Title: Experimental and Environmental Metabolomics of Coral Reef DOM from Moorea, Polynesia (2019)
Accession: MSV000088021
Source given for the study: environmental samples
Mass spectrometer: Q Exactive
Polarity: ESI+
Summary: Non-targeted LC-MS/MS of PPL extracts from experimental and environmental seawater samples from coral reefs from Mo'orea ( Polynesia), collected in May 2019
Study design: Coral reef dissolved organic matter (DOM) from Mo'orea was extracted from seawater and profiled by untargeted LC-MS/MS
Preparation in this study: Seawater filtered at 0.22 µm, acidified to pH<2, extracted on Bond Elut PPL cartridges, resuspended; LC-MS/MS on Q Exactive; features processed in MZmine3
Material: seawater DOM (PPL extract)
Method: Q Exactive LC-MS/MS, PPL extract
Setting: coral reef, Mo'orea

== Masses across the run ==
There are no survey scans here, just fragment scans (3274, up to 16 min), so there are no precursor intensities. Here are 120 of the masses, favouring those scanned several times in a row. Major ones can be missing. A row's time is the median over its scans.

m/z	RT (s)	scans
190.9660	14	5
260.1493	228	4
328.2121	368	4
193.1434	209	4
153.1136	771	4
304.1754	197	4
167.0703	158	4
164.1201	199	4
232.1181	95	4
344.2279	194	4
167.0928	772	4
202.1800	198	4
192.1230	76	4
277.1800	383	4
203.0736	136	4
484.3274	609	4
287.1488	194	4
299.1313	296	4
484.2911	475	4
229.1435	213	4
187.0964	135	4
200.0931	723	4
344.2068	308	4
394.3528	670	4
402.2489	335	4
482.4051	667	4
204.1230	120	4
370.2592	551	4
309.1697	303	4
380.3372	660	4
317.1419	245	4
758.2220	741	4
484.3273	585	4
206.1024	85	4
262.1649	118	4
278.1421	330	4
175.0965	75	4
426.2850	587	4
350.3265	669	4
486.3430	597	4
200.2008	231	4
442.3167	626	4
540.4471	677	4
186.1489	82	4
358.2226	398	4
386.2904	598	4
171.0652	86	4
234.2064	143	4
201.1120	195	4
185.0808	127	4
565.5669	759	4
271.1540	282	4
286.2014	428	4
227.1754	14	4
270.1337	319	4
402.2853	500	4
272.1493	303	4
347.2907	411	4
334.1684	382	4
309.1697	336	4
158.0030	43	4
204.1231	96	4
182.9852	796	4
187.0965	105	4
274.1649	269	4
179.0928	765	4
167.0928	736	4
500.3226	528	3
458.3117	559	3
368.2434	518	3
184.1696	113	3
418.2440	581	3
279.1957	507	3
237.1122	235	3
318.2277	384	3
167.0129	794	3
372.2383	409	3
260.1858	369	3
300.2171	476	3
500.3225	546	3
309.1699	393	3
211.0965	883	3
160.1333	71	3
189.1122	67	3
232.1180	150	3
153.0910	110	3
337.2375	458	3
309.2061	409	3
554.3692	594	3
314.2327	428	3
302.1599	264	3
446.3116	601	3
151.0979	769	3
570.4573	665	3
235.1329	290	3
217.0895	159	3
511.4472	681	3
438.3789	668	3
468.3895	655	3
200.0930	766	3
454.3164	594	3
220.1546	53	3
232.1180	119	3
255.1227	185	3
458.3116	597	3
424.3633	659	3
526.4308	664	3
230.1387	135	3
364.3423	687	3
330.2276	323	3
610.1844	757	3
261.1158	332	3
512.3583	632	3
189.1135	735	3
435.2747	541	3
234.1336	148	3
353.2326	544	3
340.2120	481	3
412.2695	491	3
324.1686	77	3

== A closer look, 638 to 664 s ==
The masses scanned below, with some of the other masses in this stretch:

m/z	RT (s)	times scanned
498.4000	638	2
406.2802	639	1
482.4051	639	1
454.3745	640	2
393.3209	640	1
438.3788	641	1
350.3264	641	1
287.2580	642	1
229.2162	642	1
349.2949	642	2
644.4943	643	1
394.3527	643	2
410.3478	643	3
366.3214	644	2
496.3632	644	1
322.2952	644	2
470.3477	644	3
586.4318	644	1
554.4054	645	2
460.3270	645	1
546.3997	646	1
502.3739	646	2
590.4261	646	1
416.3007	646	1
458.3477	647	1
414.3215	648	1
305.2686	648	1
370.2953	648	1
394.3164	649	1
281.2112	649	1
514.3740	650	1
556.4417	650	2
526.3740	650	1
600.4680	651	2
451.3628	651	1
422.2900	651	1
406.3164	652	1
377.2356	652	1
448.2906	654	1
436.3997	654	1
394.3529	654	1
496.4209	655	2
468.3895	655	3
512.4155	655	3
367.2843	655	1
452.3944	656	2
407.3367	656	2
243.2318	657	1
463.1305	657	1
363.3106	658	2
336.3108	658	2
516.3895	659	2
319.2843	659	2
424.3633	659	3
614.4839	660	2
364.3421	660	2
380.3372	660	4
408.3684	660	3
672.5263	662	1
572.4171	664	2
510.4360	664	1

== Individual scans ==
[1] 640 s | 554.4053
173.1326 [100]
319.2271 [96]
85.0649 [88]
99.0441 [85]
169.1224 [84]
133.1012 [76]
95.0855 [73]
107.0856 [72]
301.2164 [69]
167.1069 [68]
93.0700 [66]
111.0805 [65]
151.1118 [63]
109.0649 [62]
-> Ion C31H56NO7+, likely [M+NH4]+ of C31H52O7; structure open. (p = 0.77)

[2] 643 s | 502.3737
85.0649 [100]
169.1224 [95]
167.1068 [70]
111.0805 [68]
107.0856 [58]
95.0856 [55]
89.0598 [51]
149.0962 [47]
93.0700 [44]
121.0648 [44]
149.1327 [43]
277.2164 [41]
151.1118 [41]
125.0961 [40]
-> Best ion formula, uncertain: C27H52NO7+. (p = 0.56)

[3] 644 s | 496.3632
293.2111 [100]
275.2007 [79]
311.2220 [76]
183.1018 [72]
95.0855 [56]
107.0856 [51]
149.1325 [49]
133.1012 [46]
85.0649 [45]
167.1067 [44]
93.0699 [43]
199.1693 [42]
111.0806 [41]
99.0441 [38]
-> The ion is C28H50NO6+. (p = 0.99)

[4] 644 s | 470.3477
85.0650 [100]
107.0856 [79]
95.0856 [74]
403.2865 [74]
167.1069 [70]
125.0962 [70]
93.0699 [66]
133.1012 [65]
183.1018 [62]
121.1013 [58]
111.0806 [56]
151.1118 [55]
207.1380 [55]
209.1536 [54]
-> Ion C26H48NO6+, likely [M+NH4]+ of C26H44O6; structure open. (p = 0.95)

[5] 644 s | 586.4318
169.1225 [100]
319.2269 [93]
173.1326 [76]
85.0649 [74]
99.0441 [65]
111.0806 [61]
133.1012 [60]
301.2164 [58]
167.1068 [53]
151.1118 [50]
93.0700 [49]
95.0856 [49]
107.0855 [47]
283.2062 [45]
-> Best ion formula, uncertain: C32H60NO8+. (p = 0.54)

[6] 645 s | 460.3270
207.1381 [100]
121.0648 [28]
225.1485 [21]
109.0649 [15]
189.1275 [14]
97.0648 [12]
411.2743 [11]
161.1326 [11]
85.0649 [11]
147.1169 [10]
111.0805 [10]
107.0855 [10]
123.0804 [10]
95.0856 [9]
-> Ion C24H46NO7+, likely [M+NH4]+ of C24H42O7; structure open. (p = 0.87)

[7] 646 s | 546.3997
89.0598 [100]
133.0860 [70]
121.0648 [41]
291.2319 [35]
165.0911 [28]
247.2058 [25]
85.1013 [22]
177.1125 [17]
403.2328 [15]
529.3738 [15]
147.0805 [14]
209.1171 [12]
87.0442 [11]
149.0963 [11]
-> [M+NH4]+ of C29H52O8; a weak lead is CCCCCCCCCc1ccc(OCCOCCOCCOCCOCCOCCOCCO)cc1 or something close to it. (p = 0.52).
Structure candidates for C29H52O8 [M+NH4]+, most likely first: CCCCCCCCCc1ccc(OCCOCCOCCOCCOCCOCCOCCO)cc1: 0.23; CCCCCCC(C)(C)c1ccc(OCCOCCOCCOCCOCCOCCOCCO)cc1: 0.11; CCCCCCCCCc1ccccc1OCCOCCOCCOCCOCCOCCOCCO: 0.05; CCC(C)CCC(CC)c1ccc(OCCOCCOCCOCCOCCOCCOCCO)cc1: 0.04; something else: 0.57

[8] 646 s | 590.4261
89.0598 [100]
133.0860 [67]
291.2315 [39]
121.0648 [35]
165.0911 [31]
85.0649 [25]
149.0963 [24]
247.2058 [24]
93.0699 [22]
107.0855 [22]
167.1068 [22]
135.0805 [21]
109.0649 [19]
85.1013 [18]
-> [M+NH4]+ of C31H56O9; best candidate, uncertain: CCCCCCCCCc1ccc(OCCOCCOCCOCCOCCOCCOCCOCCO)cc1. (p = 0.61). Class: Phenol ethers.
Structure candidates for C31H56O9 [M+NH4]+, most likely first: CCCCCCCCCc1ccc(OCCOCCOCCOCCOCCOCCOCCOCCO)cc1: 0.61; something else: 0.39

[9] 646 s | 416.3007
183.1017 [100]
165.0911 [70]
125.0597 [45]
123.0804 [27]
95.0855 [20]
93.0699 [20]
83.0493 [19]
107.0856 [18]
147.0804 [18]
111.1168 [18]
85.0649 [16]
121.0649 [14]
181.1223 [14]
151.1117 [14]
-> Ion C22H42NO6+, likely [M+NH4]+ of C22H38O6; structure open. (p = 0.90)

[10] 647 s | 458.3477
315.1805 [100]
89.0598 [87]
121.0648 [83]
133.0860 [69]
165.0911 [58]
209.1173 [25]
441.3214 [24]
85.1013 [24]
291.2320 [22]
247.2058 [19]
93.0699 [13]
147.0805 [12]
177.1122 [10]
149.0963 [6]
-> Ion C25H48NO6+, likely [M+NH4]+ of C25H44O6; structure open. (p = 0.99).
Structure candidates for C25H44O6 [M+NH4]+, most likely first: CCCCCCC(C)(C)c1ccc(OCCOCCOCCOCCOCCO)cc1: 0.28; CCCCCCCCCc1ccc(OCCOCCOCCOCCOCCO)cc1: 0.14; something else: 0.58

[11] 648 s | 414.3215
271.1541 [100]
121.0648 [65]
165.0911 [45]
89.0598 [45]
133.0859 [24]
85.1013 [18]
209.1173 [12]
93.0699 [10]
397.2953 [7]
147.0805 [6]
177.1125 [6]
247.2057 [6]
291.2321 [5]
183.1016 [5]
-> Ion C23H44NO5+, likely [M+NH4]+ of C23H40O5; structure open. (p = 1.00)

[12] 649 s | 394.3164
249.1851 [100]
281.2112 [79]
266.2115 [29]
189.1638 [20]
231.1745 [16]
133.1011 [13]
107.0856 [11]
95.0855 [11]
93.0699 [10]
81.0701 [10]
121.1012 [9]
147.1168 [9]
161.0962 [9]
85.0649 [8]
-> Ion C20H44NO6+, likely [M+NH4]+ of C20H40O6; structure open. A better scan would help confirm this. (p = 0.88).
Structure candidates for C20H40O6 [M+NH4]+, most likely first: 2-[2-[2-(2-hydroxyethoxy)ethoxy]ethoxy]ethyl dodecanoate, CCCCCCCCCCCC(=O)OCCOCCOCCOCCO: 0.22; something else: 0.78

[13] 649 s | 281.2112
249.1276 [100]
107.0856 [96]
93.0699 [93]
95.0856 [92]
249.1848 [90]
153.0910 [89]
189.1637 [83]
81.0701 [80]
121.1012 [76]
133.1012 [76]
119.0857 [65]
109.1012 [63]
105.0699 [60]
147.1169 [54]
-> The ion is C17H29O3+. (p = 0.99)

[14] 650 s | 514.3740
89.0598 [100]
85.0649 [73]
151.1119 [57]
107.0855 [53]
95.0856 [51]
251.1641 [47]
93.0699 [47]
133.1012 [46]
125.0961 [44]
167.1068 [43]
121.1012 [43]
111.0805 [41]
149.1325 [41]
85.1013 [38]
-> Ion C28H52NO7+, likely [M+NH4]+ of C28H48O7; structure open. (p = 0.95)

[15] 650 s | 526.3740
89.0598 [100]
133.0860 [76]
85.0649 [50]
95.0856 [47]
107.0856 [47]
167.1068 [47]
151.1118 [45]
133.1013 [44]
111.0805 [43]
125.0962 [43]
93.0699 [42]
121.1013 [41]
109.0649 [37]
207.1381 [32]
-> Ion C29H52NO7+, likely [M+NH4]+ of C29H48O7; structure open. (p = 0.84)

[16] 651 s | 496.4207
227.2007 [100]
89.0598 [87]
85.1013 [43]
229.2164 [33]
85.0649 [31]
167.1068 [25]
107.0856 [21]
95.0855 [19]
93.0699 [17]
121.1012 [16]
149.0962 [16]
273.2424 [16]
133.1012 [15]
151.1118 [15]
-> Ion C26H58NO7+, likely [M+NH4]+ of C26H54O7; structure open. A better scan would help confirm this. (p = 0.93)

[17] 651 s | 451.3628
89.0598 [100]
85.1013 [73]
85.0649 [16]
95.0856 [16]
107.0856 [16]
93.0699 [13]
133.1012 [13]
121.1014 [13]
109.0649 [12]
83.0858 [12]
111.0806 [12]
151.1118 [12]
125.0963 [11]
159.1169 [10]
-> The ion is C24H51O7+. (p = 0.97)

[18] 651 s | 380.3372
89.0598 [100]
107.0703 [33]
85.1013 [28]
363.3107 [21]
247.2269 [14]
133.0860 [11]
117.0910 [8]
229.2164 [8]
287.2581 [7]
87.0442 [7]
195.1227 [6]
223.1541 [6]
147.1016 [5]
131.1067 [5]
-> [M+NH4]+ of C20H42O5; probably 3,6,9,12-Tetraoxatetracosan-1-ol, CCCCCCCCCCCCOCCOCCOCCOCCO or a near isomer. (p = 0.89).
Structure candidates for C20H42O5 [M+NH4]+, most likely first: 3,6,9,12-Tetraoxatetracosan-1-ol, CCCCCCCCCCCCOCCOCCOCCOCCO: 0.32; CCCCCCCCCCOCCOCCOCC(C)OCC(C)O (in silico): 0.07; something else: 0.61

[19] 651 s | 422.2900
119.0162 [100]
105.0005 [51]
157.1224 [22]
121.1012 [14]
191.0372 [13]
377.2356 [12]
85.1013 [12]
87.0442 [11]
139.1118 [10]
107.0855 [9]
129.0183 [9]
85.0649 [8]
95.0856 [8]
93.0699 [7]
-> Best ion formula, uncertain: C24H40NO5+. A better scan would help confirm this. Much of the strong signal is not assigned to this ion.

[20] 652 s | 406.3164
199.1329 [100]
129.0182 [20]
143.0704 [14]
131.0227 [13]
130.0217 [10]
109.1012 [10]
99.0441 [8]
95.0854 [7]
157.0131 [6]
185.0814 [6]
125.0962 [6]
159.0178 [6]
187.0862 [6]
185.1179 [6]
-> Ion C21H44NO6+, likely [M+NH4]+ of C21H40O6; structure open. (p = 0.71)

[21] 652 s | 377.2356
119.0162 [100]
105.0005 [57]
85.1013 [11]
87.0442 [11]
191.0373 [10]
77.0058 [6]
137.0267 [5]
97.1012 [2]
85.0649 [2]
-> Ion C19H37O5S+, likely [M+H]+ of C19H36O5S; structure open. (p = 0.92) Class: Carboxylic acids and derivatives.

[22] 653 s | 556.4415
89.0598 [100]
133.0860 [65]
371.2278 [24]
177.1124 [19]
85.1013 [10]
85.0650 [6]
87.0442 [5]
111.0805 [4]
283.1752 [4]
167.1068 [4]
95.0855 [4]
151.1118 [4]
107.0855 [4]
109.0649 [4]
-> [M+NH4]+ of C28H58O9; probably Octaethylene glycol monododecyl ether, CCCCCCCCCCCCOCCOCCOCCOCCOCCOCCOCCOCCO or a near isomer. (p = 0.71)

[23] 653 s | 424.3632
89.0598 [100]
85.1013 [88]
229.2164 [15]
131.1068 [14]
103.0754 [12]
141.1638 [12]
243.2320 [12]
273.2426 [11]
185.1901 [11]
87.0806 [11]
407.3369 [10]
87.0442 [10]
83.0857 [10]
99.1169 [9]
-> [M+NH4]+ of C22H46O6; probably Laureth-5, CCCCCCCCCCCCOCCOCCOCCOCCOCCO or a near isomer. (p = 0.71)

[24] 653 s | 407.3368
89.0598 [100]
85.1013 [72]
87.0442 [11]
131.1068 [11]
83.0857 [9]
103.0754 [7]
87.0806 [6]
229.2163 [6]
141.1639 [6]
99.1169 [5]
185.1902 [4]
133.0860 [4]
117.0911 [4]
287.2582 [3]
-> Elutes with scan 23, and together they fit one molecule, C22H46O6, as [M+NH4]+ there and [M+H]+ here. [M+H]+ of C22H46O6; a weak lead is Laureth-5, CCCCCCCCCCCCOCCOCCOCCOCCOCCO or something close to it. (p = 0.50)

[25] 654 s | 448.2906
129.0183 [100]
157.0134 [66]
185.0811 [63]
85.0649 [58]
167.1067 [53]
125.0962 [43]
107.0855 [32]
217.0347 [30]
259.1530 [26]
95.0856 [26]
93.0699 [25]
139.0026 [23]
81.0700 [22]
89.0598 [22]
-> Best ion formula, uncertain: C22H42NO8+. (p = 0.54)

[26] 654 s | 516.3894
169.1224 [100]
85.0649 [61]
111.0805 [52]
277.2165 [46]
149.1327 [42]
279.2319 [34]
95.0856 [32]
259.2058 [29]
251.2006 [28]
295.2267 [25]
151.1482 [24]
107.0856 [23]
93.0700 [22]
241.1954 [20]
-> Ion C28H54NO7+, likely [M+NH4]+ of C28H50O7; structure open. (p = 0.83)

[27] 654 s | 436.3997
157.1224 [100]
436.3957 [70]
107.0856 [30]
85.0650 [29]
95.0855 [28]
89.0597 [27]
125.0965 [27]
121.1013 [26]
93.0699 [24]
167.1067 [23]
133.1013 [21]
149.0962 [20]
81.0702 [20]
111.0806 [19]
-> Low-mass fragments fit 157.1224 C9H17O2+, 107.0856 C8H11+, 95.0855 C7H11+, 89.0597 C4H9O2+, 85.0650 C5H9O+. Commonly read as 89.0597 (polyethylene glycol unit), though other structures fit.

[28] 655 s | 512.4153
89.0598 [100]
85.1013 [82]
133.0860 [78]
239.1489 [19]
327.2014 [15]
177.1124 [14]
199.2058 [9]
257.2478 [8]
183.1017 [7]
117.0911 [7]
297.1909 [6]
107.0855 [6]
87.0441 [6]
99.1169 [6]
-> [M+NH4]+ of C26H54O8; a weak lead is Dodecylheptaglycol, CCCCCCCCCCCCOCCOCCOCCOCCOCCOCCOCCO or something close to it. (p = 0.66)

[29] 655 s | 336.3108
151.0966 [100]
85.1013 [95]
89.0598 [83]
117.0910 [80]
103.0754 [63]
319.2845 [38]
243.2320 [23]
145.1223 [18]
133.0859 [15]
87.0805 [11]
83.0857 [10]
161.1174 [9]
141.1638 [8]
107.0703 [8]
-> [M+NH4]+ of C18H38O4; a weak lead is Triethylene Glycol Monododecyl Ether, CCCCCCCCCCCCOCCOCCOCCO or something close to it. (p = 0.70)

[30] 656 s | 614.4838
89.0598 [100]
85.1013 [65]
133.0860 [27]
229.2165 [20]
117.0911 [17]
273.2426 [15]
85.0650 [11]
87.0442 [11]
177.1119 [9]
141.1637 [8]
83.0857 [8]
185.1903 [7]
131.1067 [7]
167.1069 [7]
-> Ion C31H68NO10+, likely [M+NH4]+ of C31H64O10; structure open. (p = 0.95).
Structure candidates for C31H64O10 [M+NH4]+, most likely first: CCCCCCCCCCOCCOCCOCCOCCOCCOCCOCCOCCOCCOC(C)C: 0.18; something else: 0.82

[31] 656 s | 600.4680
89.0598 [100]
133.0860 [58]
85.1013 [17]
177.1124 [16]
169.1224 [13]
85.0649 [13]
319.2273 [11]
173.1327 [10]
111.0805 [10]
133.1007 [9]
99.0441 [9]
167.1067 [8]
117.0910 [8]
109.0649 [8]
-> [M+NH4]+ of C30H62O10; probably Polidocanol, CCCCCCCCCCCCOCCOCCOCCOCCOCCOCCOCCOCCOCCO or a near isomer. (p = 0.88).
Structure candidates for C30H62O10 [M+NH4]+, most likely first: Polidocanol, CCCCCCCCCCCCOCCOCCOCCOCCOCCOCCOCCOCCOCCO: 0.26; something else: 0.74

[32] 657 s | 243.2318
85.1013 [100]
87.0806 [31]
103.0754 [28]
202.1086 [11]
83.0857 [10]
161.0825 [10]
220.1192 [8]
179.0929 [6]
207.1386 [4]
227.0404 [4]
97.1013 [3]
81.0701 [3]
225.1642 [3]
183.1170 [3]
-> Ion C15H31O2+, likely [M+H]+ of C15H30O2; structure open. (p = 0.74)

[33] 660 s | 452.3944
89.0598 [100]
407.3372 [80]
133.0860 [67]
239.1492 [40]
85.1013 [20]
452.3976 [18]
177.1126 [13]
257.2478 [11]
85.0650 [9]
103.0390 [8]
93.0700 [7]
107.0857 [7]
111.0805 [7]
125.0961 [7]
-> [M+NH4]+ of C24H50O6; a weak lead is CCCCCCCCCCCCCCOCCOCCOCCOCCOCCO or something close to it. (p = 0.51). Class: Organooxygen compounds.
Structure candidates for C24H50O6 [M+NH4]+, most likely first: CCCCCCCCCCCCCCOCCOCCOCCOCCOCCO: 0.27; something else: 0.73

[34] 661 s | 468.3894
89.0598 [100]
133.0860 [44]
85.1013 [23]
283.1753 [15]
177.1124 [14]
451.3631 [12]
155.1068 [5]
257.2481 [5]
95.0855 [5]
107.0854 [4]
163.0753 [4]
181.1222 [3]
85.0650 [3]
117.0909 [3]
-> Ion C24H54NO7+, likely [M+NH4]+ of C24H50O7; structure open. (p = 0.79).
Structure candidates for C24H50O7 [M+NH4]+, most likely first: Hexaethylene glycol monododecyl ether, CCCCCCCCCCCCOCCOCCOCCOCCOCCOCCO: 0.38; CCCCCCCCCCC(C)OCCOCCOCCOCCOCCOCCO (in silico): 0.05; something else: 0.57

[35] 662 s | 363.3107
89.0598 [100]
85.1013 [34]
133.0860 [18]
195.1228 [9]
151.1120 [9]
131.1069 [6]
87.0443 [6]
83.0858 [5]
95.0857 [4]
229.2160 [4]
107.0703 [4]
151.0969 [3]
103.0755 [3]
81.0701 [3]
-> Elutes with scan 18, and the two masses fit one molecule, C20H42O5, as [M+NH4]+ there and [M+H]+ here. [M+H]+ of C20H42O5; a weak lead is 3,6,9,12-Tetraoxatetracosan-1-ol, CCCCCCCCCCCCOCCOCCOCCOCCO or something close to it. (p = 0.57).
Structure candidates for C20H42O5 [M+H]+, most likely first: 3,6,9,12-Tetraoxatetracosan-1-ol, CCCCCCCCCCCCOCCOCCOCCOCCO: 0.29; 2-[2-[2-[2-(3-methylundecoxy)ethoxy]ethoxy]ethoxy]ethanol, CCCCCCCCC(C)CCOCCOCCOCCOCCO: 0.03; something else: 0.68

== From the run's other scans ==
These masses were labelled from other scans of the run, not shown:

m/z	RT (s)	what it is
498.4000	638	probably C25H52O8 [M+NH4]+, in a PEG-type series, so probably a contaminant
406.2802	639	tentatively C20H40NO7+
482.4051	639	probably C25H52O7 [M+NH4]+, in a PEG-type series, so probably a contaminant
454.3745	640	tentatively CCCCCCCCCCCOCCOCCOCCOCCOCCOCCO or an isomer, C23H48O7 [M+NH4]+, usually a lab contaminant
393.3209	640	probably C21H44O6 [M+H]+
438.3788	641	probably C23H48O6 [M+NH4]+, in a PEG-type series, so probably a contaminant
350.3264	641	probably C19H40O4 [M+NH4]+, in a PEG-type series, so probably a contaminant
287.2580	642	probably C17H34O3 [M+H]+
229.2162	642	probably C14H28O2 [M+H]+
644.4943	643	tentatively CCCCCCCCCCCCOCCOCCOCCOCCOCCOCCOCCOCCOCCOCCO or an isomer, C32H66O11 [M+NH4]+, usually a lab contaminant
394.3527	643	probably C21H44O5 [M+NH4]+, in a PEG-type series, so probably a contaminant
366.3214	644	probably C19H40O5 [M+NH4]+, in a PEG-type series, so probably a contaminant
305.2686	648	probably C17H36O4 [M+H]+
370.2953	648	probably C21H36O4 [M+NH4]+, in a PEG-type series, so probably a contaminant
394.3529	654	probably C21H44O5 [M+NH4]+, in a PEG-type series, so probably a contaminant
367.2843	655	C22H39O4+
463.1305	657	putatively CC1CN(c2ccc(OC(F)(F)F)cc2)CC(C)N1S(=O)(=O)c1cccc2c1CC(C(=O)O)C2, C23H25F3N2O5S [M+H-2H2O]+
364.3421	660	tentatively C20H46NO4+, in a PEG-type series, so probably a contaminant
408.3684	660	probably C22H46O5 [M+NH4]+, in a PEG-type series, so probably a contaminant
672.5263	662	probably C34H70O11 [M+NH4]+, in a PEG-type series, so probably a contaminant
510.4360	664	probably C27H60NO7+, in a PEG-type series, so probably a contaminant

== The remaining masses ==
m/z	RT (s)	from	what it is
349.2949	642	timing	probably [M+H]+ of the molecule that gives 366.3214 (C19H40O5), in a PEG-type series, so probably a contaminant
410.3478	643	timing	probably [M+NH4]+ of the molecule that gives 393.3209 (C21H44O6)
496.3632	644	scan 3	C28H50NO6+
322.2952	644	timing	probably [M+NH4]+ of the molecule that gives 305.2686 (C17H36O4)
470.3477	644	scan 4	probably C26H44O6 [M+NH4]+
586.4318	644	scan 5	tentatively C32H60NO8+
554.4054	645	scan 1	probably C31H52O7 [M+NH4]+
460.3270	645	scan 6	probably C24H42O7 [M+NH4]+
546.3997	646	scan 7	tentatively CCCCCCCCCc1ccc(OCCOCCOCCOCCOCCOCCOCCO)cc1 or an isomer, C29H52O8 [M+NH4]+, usually a lab contaminant
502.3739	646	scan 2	tentatively C27H52NO7+, in a PEG-type series, so probably a contaminant
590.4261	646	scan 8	tentatively CCCCCCCCCc1ccc(OCCOCCOCCOCCOCCOCCOCCOCCO)cc1, C31H56O9 [M+NH4]+, usually a lab contaminant
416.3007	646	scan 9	probably C22H38O6 [M+NH4]+
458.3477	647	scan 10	probably C25H44O6 [M+NH4]+, in a PEG-type series, so probably a contaminant
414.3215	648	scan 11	probably C23H40O5 [M+NH4]+, in a PEG-type series, so probably a contaminant
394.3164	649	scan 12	probably C20H40O6 [M+NH4]+
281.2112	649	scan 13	C17H29O3+
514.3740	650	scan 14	probably C28H48O7 [M+NH4]+
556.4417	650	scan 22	likely Octaethylene glycol monododecyl ether or an isomer, C28H58O9 [M+NH4]+, usually a lab contaminant
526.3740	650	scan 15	probably C29H48O7 [M+NH4]+
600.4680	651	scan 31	likely Polidocanol or an isomer, C30H62O10 [M+NH4]+, usually a lab contaminant
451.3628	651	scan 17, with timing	probably [M+H]+ of the molecule that gives 468.3895 (C24H50O7), in a PEG-type series, so probably a contaminant
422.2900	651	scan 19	tentatively C24H40NO5+ (the spectrum may be mixed)
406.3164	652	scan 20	probably C21H40O6 [M+NH4]+
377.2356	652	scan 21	probably C19H36O5S [M+H]+
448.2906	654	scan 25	tentatively C22H42NO8+
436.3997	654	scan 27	no label
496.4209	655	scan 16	probably C26H54O7 [M+NH4]+, in a PEG-type series, so probably a contaminant
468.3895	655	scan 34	probably C24H50O7 [M+NH4]+, in a PEG-type series, so probably a contaminant
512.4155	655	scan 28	tentatively Dodecylheptaglycol or an isomer, C26H54O8 [M+NH4]+, usually a lab contaminant
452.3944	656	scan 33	tentatively CCCCCCCCCCCCCCOCCOCCOCCOCCOCCO or an isomer, C24H50O6 [M+NH4]+, usually a lab contaminant
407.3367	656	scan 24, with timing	probably [M+H]+ of the molecule that gives 424.3633 (likely Laureth-5 or an isomer), usually a lab contaminant
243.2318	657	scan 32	probably C15H30O2 [M+H]+
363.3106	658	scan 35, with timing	probably [M+H]+ of the molecule that gives 380.3372 (likely 3,6,9,12-Tetraoxatetracosan-1-ol or an isomer), usually a lab contaminant
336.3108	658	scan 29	tentatively Triethylene Glycol Monododecyl Ether or an isomer, C18H38O4 [M+NH4]+, usually a lab contaminant
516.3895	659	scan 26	probably C28H50O7 [M+NH4]+
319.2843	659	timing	probably [M+H]+ of the molecule that gives 336.3108 (tentatively Triethylene Glycol Monododecyl Ether or an isomer), usually a lab contaminant
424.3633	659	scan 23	likely Laureth-5 or an isomer, C22H46O6 [M+NH4]+, usually a lab contaminant
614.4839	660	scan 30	probably C31H64O10 [M+NH4]+
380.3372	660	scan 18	likely 3,6,9,12-Tetraoxatetracosan-1-ol or an isomer, C20H42O5 [M+NH4]+, usually a lab contaminant
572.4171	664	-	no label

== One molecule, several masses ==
- At 640 s, 2 masses probably come from one molecule, C21H44O6: 393.3209 [M+H]+ and 410.3478 [M+NH4]+.
- At 644 s, 2 masses probably come from one molecule, C19H40O5, in a PEG-type series, so probably a contaminant: 366.3214 [M+NH4]+ and 349.2949 [M+H]+.
- At 648 s, 2 masses probably come from one molecule, C17H36O4: 305.2686 [M+H]+ and 322.2952 [M+NH4]+.
- At 655 s, 2 masses probably come from one molecule, C24H50O7, in a PEG-type series, so probably a contaminant: 468.3895 [M+NH4]+ and 451.3628 [M+H]+.
- At 658 s, 2 masses probably come from one molecule, tentatively Triethylene Glycol Monododecyl Ether or an isomer (C18H38O4), usually a lab contaminant: 336.3108 [M+NH4]+ and 319.2843 [M+H]+.
- At 659 s, 2 masses probably come from one molecule, likely Laureth-5 or an isomer (C22H46O6), usually a lab contaminant: 424.3633 [M+NH4]+ and 407.3367 [M+H]+.
- At 660 s, 2 masses probably come from one molecule, likely 3,6,9,12-Tetraoxatetracosan-1-ol or an isomer (C20H42O5), usually a lab contaminant: 380.3372 [M+NH4]+ and 363.3106 [M+H]+.